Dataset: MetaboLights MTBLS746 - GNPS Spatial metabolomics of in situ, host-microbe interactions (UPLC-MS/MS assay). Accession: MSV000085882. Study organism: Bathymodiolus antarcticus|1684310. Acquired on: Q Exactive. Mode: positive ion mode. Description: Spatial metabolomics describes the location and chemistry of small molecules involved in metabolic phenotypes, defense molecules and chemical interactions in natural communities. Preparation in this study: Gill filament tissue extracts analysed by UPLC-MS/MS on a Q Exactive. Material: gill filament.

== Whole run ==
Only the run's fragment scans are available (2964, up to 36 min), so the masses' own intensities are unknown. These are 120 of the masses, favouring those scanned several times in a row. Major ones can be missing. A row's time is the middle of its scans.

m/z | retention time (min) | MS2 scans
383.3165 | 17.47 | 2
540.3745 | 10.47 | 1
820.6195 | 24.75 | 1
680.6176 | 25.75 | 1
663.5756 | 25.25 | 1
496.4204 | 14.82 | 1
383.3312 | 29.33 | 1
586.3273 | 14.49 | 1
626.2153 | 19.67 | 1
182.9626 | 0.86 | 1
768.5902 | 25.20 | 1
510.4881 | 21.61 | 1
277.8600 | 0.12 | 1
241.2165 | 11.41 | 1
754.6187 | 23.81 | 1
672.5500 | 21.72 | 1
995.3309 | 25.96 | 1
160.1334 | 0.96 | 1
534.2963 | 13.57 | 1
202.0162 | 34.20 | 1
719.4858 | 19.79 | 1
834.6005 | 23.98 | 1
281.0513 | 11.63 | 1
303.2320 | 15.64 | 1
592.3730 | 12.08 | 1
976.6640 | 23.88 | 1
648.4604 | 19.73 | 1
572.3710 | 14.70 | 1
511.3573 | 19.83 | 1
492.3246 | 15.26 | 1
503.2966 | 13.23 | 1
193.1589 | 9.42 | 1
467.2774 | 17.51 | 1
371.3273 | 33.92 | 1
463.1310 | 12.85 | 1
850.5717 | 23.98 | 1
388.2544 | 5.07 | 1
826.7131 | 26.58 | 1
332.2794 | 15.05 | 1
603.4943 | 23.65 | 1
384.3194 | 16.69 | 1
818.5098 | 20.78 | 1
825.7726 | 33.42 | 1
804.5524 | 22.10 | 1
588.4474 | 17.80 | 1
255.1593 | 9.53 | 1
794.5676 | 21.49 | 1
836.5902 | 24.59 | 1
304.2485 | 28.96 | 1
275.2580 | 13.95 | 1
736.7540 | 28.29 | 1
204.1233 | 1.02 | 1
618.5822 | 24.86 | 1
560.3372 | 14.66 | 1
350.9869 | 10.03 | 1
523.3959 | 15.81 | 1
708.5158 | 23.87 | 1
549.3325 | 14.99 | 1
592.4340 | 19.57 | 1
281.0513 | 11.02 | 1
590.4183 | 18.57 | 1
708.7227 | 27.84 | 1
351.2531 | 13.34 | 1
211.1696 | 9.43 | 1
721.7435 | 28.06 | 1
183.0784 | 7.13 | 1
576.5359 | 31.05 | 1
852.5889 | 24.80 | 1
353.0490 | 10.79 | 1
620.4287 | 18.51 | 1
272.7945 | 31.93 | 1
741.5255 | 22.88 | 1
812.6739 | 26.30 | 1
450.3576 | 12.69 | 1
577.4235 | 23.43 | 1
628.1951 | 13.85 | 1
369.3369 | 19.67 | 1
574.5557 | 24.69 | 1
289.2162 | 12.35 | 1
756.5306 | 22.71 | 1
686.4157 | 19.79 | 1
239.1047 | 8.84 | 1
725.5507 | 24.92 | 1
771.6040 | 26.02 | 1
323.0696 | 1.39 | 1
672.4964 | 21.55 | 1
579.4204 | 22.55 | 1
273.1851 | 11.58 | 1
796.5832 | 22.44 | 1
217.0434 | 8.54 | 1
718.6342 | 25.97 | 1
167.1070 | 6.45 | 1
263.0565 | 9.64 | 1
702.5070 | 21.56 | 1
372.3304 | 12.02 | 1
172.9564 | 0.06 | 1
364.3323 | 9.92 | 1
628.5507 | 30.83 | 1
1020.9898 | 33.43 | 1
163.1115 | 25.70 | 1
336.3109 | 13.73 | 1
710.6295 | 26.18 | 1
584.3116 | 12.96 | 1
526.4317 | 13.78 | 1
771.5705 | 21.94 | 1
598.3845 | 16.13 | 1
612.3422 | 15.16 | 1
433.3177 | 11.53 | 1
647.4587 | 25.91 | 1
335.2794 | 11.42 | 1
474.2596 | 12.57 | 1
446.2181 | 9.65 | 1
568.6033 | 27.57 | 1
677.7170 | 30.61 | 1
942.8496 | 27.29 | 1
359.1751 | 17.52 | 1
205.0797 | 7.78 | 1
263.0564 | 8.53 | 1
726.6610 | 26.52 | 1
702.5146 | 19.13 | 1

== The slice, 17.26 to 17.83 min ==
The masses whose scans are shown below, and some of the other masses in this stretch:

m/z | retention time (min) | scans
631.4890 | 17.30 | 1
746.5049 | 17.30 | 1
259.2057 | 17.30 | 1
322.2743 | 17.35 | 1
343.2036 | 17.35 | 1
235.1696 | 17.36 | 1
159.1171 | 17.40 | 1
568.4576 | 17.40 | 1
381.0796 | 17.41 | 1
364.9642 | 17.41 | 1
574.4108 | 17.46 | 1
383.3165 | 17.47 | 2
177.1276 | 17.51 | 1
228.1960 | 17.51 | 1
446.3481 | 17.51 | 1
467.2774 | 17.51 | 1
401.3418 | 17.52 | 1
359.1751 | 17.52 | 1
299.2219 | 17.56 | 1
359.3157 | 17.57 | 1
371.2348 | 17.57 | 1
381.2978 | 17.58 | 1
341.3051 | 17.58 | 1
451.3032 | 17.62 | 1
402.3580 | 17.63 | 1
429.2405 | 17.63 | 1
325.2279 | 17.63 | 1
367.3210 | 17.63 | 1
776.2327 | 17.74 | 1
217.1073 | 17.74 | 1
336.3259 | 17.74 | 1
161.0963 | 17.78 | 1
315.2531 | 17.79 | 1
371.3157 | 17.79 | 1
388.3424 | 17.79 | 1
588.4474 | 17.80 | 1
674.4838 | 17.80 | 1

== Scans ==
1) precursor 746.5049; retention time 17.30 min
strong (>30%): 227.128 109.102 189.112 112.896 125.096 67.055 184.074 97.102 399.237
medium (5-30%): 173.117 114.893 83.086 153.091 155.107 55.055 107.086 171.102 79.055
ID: Fragments with one fitting formula: 171.102 C9H15O3+, 125.096 C8H13O+, 109.102 C8H13+, 107.086 C8H11+, 97.102 C7H13+, 83.086 C6H11+, 79.055 C6H7+, 67.055 C5H7+.

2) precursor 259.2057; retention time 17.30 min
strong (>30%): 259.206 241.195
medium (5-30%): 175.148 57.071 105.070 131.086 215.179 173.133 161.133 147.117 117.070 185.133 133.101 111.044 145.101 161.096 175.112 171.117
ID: Ion formula C18H27O+; adduct and structure open.
Fragment ions: m/z 57.071 C4H9+; m/z 105.070 C8H9+ (loss of C10H18O); m/z 117.070 C9H9+ (loss of C9H18O); m/z 131.086 C10H11+ (loss of C8H16O); m/z 133.101 C10H13+ (loss of C8H14O); m/z 145.101 C11H13+ (loss of C7H14O); m/z 147.117 C11H15+ (loss of C7H12O); m/z 161.096 C11H13O+ (loss of C7H14); m/z 161.133 C12H17+ (loss of C6H10O); m/z 171.117 C13H15+ (loss of C5H12O); m/z 173.133 C13H17+ (loss of C5H10O); m/z 175.112 C12H15O+ (loss of C6H12); m/z 175.148 C13H19+ (loss of C5H8O); m/z 185.133 C14H17+ (loss of C4H10O); m/z 215.179 C16H23+ (loss of C2H4O); m/z 241.195 C18H25+ (loss of H2O); m/z 259.206 C18H27O+ (precursor)

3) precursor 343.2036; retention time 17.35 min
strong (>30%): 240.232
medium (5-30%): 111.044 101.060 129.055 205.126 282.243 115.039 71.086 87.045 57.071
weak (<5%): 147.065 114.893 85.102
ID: Ion formula C20H32KO2+; adduct and structure open. Another ion of the same compound would help confirm this. Some main peaks are unassigned, so the spectrum may be mixed.

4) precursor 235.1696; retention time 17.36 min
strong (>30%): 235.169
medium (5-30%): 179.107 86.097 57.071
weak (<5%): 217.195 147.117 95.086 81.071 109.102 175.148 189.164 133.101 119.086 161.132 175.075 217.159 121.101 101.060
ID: Losses from the precursor: CH2O2 to 189.164, C4H8 to 179.107, C2H4O2 to 175.148. Fragments with one fitting formula: 133.101 C10H13+, 119.086 C9H11+, 109.102 C8H13+, 95.086 C7H11+, 86.097 C5H12N+, 81.071 C6H9+. Possible markers: 86.097 (leucine or isoleucine immonium).

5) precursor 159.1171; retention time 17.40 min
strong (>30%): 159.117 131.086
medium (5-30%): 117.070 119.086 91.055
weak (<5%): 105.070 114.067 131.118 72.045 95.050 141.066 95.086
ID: Ion formula C12H15+; adduct and structure open.
Fragment ions: m/z 91.055 C7H7+ (loss of C5H8); m/z 105.070 C8H9+ (loss of C4H6); m/z 117.070 C9H9+ (loss of C3H6); m/z 119.086 C9H11+ (loss of C3H4); m/z 131.086 C10H11+ (loss of C2H4); m/z 159.117 C12H15+ (precursor)

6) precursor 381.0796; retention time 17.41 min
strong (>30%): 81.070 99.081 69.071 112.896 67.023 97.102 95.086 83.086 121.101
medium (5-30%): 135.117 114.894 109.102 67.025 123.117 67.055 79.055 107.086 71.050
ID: Tentative formulas, best first: C15H18NaO10+, score 0.46; C21H17O5S+, score 0.33; C12H22KO11+, score 0.18. Fragments with one fitting formula: 135.117 C10H15+, 123.117 C9H15+, 121.101 C9H13+, 109.102 C8H13+, 107.086 C8H11+, 99.081 C6H11O+, 97.102 C7H13+, 95.086 C7H11+, 83.086 C6H11+, 81.070 C6H9+, 79.055 C6H7+, 71.050 C4H7O+, 69.071 C5H9+, 67.055 C5H7+.

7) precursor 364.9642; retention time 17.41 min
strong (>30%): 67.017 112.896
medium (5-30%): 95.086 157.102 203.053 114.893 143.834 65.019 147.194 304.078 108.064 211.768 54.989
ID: Fragments with one fitting formula: 157.102 C12H13+, 95.086 C7H11+.

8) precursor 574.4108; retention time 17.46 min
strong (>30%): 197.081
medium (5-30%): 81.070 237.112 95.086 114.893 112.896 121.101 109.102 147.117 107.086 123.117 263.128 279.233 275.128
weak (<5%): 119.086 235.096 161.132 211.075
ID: Tentative composition C34H56NO6+.
Fragment ions: m/z 81.070 C6H9+; m/z 95.086 C7H11+; m/z 107.086 C8H11+; m/z 109.102 C8H13+; m/z 119.086 C9H11+; m/z 121.101 C9H13+; m/z 123.117 C9H15+; m/z 147.117 C11H15+; m/z 197.081 C10H13O4+; m/z 235.096 C13H15O4+; m/z 237.112 C13H17O4+; m/z 275.128 C16H19O4+; m/z 279.233 C18H31O2+

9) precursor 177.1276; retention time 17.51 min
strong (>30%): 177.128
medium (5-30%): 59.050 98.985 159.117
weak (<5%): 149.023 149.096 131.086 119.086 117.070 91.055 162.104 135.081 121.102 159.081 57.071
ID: Ion formula C12H17O+; adduct and structure open.
Fragment ions: m/z 59.050 C3H7O+ (loss of C9H10); m/z 91.055 C7H7+ (loss of C5H10O); m/z 117.070 C9H9+ (loss of C3H8O); m/z 119.086 C9H11+ (loss of C3H6O); m/z 131.086 C10H11+ (loss of C2H6O); m/z 135.081 C9H11O+ (loss of C3H6); m/z 149.096 C10H13O+ (loss of C2H4); m/z 159.117 C12H15+ (loss of H2O); m/z 177.128 C12H17O+ (precursor)

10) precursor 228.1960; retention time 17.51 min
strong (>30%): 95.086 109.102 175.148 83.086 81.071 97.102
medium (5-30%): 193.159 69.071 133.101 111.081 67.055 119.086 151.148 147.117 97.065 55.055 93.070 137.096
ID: Ion formula C13H26NO2+; adduct and structure open.
Fragment ions: m/z 55.055 C4H7+ (loss of C9H19NO2); m/z 67.055 C5H7+ (loss of C8H19NO2); m/z 69.071 C5H9+ (loss of C8H17NO2); m/z 81.071 C6H9+ (loss of C7H17NO2); m/z 83.086 C6H11+ (loss of C7H15NO2); m/z 93.070 C7H9+; m/z 95.086 C7H11+ (loss of C6H15NO2); m/z 97.065 C6H9O+ (loss of C7H17NO); m/z 97.102 C7H13+ (loss of C6H13NO2); m/z 109.102 C8H13+ (loss of C5H13NO2); m/z 111.081 C7H11O+ (loss of C6H15NO); m/z 119.086 C9H11+; m/z 133.101 C10H13+; m/z 147.117 C11H15+; m/z 151.148 C11H19+ (loss of C2H7NO2); m/z 175.148 C13H19+ (loss of 2 H2O + NH3); m/z 193.159 C13H21O+ (loss of H2O + NH3)

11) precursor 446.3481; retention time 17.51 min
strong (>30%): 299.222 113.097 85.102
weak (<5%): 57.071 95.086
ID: Neutral formula C24H44O6 ([M+NH4]+); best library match Triheptanoin, SMILES CCCCCCC(=O)OCC(COC(=O)CCCCCC)OC(=O)CCCCCC.
Fragment ions: m/z 57.071 C4H9+ (piece *CCCC); m/z 85.102 C6H13+ (piece *CCCCCC); m/z 95.086 C7H11+; m/z 113.097 C7H13O+ (piece *C(=O)CCCCCC)

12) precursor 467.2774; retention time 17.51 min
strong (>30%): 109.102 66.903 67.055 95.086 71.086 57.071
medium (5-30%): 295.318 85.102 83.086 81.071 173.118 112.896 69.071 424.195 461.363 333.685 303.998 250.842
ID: Tentatively Triheptanoin, CCCCCCC(=O)OCC(COC(=O)CCCCCC)OC(=O)CCCCCC (C24H44O6, [M+K]+). Another ion of the same compound would help confirm this.
Fragment ions: m/z 57.071 C4H9+; m/z 67.055 C5H7+; m/z 69.071 C5H9+; m/z 71.086 C5H11+; m/z 81.071 C6H9+; m/z 83.086 C6H11+; m/z 85.102 C6H13+; m/z 95.086 C7H11+; m/z 109.102 C8H13+; m/z 173.118 C9H17O3+

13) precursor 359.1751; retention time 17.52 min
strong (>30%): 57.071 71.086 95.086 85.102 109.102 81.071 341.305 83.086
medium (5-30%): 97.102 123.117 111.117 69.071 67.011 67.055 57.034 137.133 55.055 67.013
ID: Fragments with one fitting formula: 137.133 C10H17+, 123.117 C9H15+, 111.117 C8H15+, 109.102 C8H13+, 97.102 C7H13+, 95.086 C7H11+, 85.102 C6H13+, 83.086 C6H11+, 81.071 C6H9+, 71.086 C5H11+, 69.071 C5H9+, 67.055 C5H7+.

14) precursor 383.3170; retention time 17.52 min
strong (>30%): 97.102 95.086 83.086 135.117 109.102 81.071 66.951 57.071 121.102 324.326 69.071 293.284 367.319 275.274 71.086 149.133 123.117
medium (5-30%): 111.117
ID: Ion formula C23H43O4+; adduct and structure open.
Fragment ions: m/z 57.071 C4H9+; m/z 69.071 C5H9+; m/z 71.086 C5H11+; m/z 81.071 C6H9+; m/z 83.086 C6H11+; m/z 95.086 C7H11+; m/z 97.102 C7H13+; m/z 109.102 C8H13+; m/z 111.117 C8H15+; m/z 121.102 C9H13+; m/z 123.117 C9H15+; m/z 135.117 C10H15+; m/z 149.133 C11H17+; m/z 275.274 C20H35+ (loss of C3H8O4)

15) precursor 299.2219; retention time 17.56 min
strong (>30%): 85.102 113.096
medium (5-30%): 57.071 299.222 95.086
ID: Ion formula C17H31O4+; adduct and structure open.
Fragment ions: m/z 57.071 C4H9+; m/z 85.102 C6H13+; m/z 95.086 C7H11+; m/z 113.096 C7H13O+ (loss of C10H18O3); m/z 299.222 C17H31O4+ (precursor)

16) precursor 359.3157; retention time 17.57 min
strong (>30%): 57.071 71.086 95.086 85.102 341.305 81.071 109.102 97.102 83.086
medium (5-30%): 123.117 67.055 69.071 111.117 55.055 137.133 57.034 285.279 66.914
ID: [M+H]+ of MG 18:0, C21H42O4; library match, given at the level the spectrum supports.
Fragment ions: m/z 55.055 C4H7+; m/z 57.034 C3H5O+; m/z 57.071 C4H9+; m/z 67.055 C5H7+; m/z 69.071 C5H9+; m/z 71.086 C5H11+; m/z 81.071 C6H9+; m/z 83.086 C6H11+; m/z 85.102 C6H13+; m/z 95.086 C7H11+; m/z 97.102 C7H13+; m/z 109.102 C8H13+; m/z 111.117 C8H15+; m/z 123.117 C9H15+; m/z 137.133 C10H17+

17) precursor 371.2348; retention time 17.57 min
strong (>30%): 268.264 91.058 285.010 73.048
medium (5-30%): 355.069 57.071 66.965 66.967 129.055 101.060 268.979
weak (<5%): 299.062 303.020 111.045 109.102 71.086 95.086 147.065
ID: Fragments with one fitting formula: 129.055 C6H9O3+, 101.060 C5H9O2+.

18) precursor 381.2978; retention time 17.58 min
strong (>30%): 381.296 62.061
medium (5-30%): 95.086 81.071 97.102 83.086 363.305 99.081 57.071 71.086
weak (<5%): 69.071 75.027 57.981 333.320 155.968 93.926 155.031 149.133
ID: Comes out with scan 16, and the two masses fit one molecule, C21H42O4, as [M+H]+ there and [M+Na]+ here. From this scan alone: Fragments with one fitting formula: 149.133 C11H17+, 99.081 C6H11O+, 97.102 C7H13+, 95.086 C7H11+, 83.086 C6H11+, 81.071 C6H9+, 71.086 C5H11+, 69.071 C5H9+.

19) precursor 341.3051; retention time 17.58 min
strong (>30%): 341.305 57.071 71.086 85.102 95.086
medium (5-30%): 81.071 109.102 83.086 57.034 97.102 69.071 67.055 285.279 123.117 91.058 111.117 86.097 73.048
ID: Elutes with scan 16, and the two masses fit one molecule, C21H42O4, as [M+H]+ there and [M+H-H2O]+ here. Lipid MG 18:0 (C21H42O4, [M+H-H2O]+); chains and positions are not fixed.
Fragment ions: m/z 57.034 C3H5O+; m/z 57.071 C4H9+; m/z 67.055 C5H7+; m/z 69.071 C5H9+; m/z 71.086 C5H11+; m/z 81.071 C6H9+; m/z 83.086 C6H11+; m/z 85.102 C6H13+; m/z 95.086 C7H11+; m/z 97.102 C7H13+; m/z 109.102 C8H13+; m/z 111.117 C8H15+; m/z 123.117 C9H15+; m/z 341.305 C21H41O3+ (precursor)

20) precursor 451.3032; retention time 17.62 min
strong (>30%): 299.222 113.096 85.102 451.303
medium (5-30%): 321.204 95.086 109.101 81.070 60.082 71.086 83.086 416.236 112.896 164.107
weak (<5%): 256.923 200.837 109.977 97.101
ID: Tentatively Triheptanoin, CCCCCCC(=O)OCC(COC(=O)CCCCCC)OC(=O)CCCCCC (C24H44O6, [M+Na]+). Class: Glycerolipids.
Candidates for C24H44O6 [M+Na]+, with the chance of each: 67% Triheptanoin, CCCCCCC(=O)OCC(COC(=O)CCCCCC)OC(=O)CCCCCC; 4% Stearolac, CCCCCCCCCCCCCCCCCC(=O)OC(C)C(=O)OC(C)C(=O)O; 29% not listed
Fragment ions: m/z 71.086 C5H11+; m/z 81.070 C6H9+; m/z 83.086 C6H11+; m/z 85.102 C6H13+; m/z 95.086 C7H11+; m/z 97.101 C7H13+; m/z 109.101 C8H13+; m/z 113.096 C7H13O+; m/z 299.222 C17H31O4+ (loss of C7H13NaO2); m/z 321.204 C17H30NaO4+ (loss of C7H14O2); m/z 451.303 C24H44NaO6+ (precursor)

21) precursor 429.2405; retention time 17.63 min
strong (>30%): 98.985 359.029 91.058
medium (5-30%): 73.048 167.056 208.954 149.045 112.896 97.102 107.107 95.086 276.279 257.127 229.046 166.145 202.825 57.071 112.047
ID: Likely siloxane background ion.

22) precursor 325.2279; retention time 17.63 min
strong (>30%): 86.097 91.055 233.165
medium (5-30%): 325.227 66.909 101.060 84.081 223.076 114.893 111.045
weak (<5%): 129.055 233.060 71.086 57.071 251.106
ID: Likely Denatonium, CC[N+](CC)(CC(=O)Nc1c(C)cccc1C)Cc1ccccc1 (C21H29N2O, [M]+).
Candidates for C21H29N2O [M]+, with the chance of each: 89% Denatonium, CC[N+](CC)(CC(=O)Nc1c(C)cccc1C)Cc1ccccc1; 11% not listed
Fragment ions: m/z 84.081 C5H10N+; m/z 86.097 C5H12N+; m/z 91.055 C7H7+ benzyl/tropylium; m/z 233.165 C14H21N2O+ (loss of C7H8); m/z 325.227 C21H29N2O+ (precursor)

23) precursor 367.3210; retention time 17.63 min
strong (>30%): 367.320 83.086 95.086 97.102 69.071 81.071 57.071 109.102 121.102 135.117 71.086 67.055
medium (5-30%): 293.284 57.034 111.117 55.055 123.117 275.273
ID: Lipid MG 20:1 (C23H44O4, [M+H-H2O]+); chains and positions are not fixed.
Fragment ions: m/z 55.055 C4H7+; m/z 57.034 C3H5O+; m/z 57.071 C4H9+; m/z 67.055 C5H7+; m/z 69.071 C5H9+; m/z 71.086 C5H11+; m/z 81.071 C6H9+; m/z 83.086 C6H11+; m/z 95.086 C7H11+; m/z 97.102 C7H13+; m/z 109.102 C8H13+; m/z 111.117 C8H15+; m/z 121.102 C9H13+; m/z 123.117 C9H15+; m/z 135.117 C10H15+; m/z 275.273 C20H35+ (loss of C3H8O3); m/z 367.320 C23H43O3+ (precursor)

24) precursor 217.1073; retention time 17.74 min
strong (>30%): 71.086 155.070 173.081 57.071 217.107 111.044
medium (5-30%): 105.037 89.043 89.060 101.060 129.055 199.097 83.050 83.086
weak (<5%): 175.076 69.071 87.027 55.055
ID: Tentative composition C10H17O5+.
Fragment ions: m/z 57.071 C4H9+ (loss of C6H8O5); m/z 69.071 C5H9+ (loss of C5H8O5); m/z 71.086 C5H11+ (loss of C5H6O5); m/z 83.050 C5H7O+ (loss of C5H10O4); m/z 83.086 C6H11+ (loss of C4H6O5); m/z 89.060 C4H9O2+ (loss of C6H8O3); m/z 101.060 C5H9O2+ (loss of C5H8O3); m/z 111.044 C6H7O2+ (loss of C4H10O3); m/z 129.055 C6H9O3+ (loss of C4H8O2); m/z 155.070 C8H11O3+ (loss of C2H6O2); m/z 173.081 C8H13O4+ (loss of C2H4O); m/z 199.097 C10H15O4+ (loss of H2O); m/z 217.107 C10H17O5+ (precursor)

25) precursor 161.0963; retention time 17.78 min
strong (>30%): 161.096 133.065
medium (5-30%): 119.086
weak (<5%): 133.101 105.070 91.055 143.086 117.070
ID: Ion formula C11H13O+; adduct and structure open.
Fragment ions: m/z 91.055 C7H7+ (loss of C4H6O); m/z 105.070 C8H9+ (loss of C3H4O); m/z 119.086 C9H11+ (loss of C2H2O); m/z 133.065 C9H9O+ (loss of C2H4); m/z 133.101 C10H13+ (loss of CO); m/z 161.096 C11H13O+ (precursor)

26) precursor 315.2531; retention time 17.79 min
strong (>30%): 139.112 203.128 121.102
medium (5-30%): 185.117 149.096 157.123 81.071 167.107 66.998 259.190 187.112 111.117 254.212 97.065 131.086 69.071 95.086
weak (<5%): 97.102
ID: Dibutyl sebacate, C18H34O4, [M+H]+, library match (level 2). SMILES CCCCOC(=O)CCCCCCCCC(=O)OCCCC.
Fragment ions: m/z 69.071 C5H9+; m/z 81.071 C6H9+; m/z 95.086 C7H11+; m/z 97.065 C6H9O+; m/z 97.102 C7H13+; m/z 111.117 C8H15+; m/z 121.102 C9H13+; m/z 131.086 C10H11+; m/z 139.112 C9H15O+ (loss of C9H20O3); m/z 149.096 C10H13O+; m/z 157.123 C9H17O2+ (piece *CCCCC(=O)OCCCC); m/z 167.107 C10H15O2+; m/z 185.117 C10H17O3+ (loss of C8H18O); m/z 203.128 C10H19O4+ (loss of C8H16)

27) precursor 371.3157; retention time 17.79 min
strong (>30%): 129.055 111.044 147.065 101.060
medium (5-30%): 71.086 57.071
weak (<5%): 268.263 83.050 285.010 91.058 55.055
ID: Neutral formula C22H42O4 ([M+H]+); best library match Di(2-ethylhexyl) adipate, SMILES CCCCC(CC)COC(=O)CCCCC(=O)OCC(CC)CCCC.
Fragment ions: m/z 55.055 C4H7+; m/z 57.071 C4H9+ (piece *CCCC); m/z 71.086 C5H11+; m/z 83.050 C5H7O+; m/z 101.060 C5H9O2+; m/z 111.044 C6H7O2+; m/z 129.055 C6H9O3+; m/z 147.065 C6H11O4+

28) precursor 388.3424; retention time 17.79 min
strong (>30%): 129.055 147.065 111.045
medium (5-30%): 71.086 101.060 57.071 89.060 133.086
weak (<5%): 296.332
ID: Ion formula C22H46NO4+; adduct and structure open. Class: Fatty Acyls.
Fragment ions: m/z 57.071 C4H9+; m/z 71.086 C5H11+; m/z 101.060 C5H9O2+; m/z 111.045 C6H7O2+; m/z 129.055 C6H9O3+; m/z 147.065 C6H11O4+

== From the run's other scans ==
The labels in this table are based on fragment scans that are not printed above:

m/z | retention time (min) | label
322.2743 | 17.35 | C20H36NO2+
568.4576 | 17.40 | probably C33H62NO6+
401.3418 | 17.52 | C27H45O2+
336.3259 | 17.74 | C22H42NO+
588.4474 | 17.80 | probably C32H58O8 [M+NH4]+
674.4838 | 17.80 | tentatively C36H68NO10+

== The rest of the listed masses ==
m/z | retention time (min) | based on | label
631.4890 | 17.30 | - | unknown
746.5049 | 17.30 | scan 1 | unknown
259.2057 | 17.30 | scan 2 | C18H27O+
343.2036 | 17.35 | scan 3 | probably C20H32KO2+ (the spectrum may be mixed)
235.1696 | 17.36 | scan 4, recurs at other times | unknown (perhaps background, or a peak's tail)
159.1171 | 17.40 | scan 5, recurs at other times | C12H15+ (perhaps background, or a peak's tail)
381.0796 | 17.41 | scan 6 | unknown
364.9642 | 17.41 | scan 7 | unknown
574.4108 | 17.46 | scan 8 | tentatively C34H56NO6+
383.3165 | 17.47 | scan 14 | C23H43O4+
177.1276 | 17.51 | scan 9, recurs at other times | C12H17O+ (perhaps background, or a peak's tail)
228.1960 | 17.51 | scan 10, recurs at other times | C13H26NO2+ (perhaps background, or a peak's tail)
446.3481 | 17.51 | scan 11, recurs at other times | putatively Triheptanoin, C24H44O6 [M+NH4]+, often an added standard (perhaps background, or a peak's tail)
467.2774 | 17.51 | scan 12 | tentatively Triheptanoin, C24H44O6 [M+K]+, often an added standard
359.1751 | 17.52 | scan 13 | unknown
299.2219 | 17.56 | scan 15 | C17H31O4+
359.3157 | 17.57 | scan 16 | putatively MG 18:0, C21H42O4 [M+H]+
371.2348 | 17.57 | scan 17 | unknown
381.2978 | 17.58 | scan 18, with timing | probably [M+Na]+ of the molecule that gives 359.3157 (putatively MG 18:0)
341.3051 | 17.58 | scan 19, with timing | probably [M+H-H2O]+ of the molecule that gives 359.3157 (putatively MG 18:0)
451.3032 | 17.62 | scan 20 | tentatively Triheptanoin, C24H44O6 [M+Na]+, often an added standard
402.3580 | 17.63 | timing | probably [M+NH4]+ of the molecule that gives 367.3210 (MG 20:1)
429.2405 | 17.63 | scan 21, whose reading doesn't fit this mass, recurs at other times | unknown (perhaps background, or a peak's tail)
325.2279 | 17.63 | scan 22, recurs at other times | likely Denatonium, C21H29N2O [M]+, usually a lab contaminant (perhaps background, or a peak's tail)
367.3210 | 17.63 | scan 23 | MG 20:1, C23H44O4 [M+H-H2O]+
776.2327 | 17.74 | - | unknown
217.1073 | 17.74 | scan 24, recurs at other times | tentatively C10H17O5+ (perhaps background, or a peak's tail)
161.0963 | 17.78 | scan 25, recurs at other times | C11H13O+ (perhaps background, or a peak's tail)
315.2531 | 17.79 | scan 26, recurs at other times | putatively Dibutyl sebacate, C18H34O4 [M+H]+, usually a lab contaminant (perhaps background, or a peak's tail)
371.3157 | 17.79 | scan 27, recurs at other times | putatively Di(2-ethylhexyl) adipate, C22H42O4 [M+H]+, usually a lab contaminant (perhaps background, or a peak's tail)
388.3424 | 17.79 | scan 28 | C22H46NO4+

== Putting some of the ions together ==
- At 17.57 min, 3 masses probably come from one molecule, putatively MG 18:0 (C21H42O4): 359.3157 [M+H]+, 381.2978 [M+Na]+ and 341.3051 [M+H-H2O]+.
- At 17.63 min, 2 masses probably come from one molecule, MG 20:1 (C23H44O4): 367.3210 [M+H-H2O]+ and 402.3580 [M+NH4]+.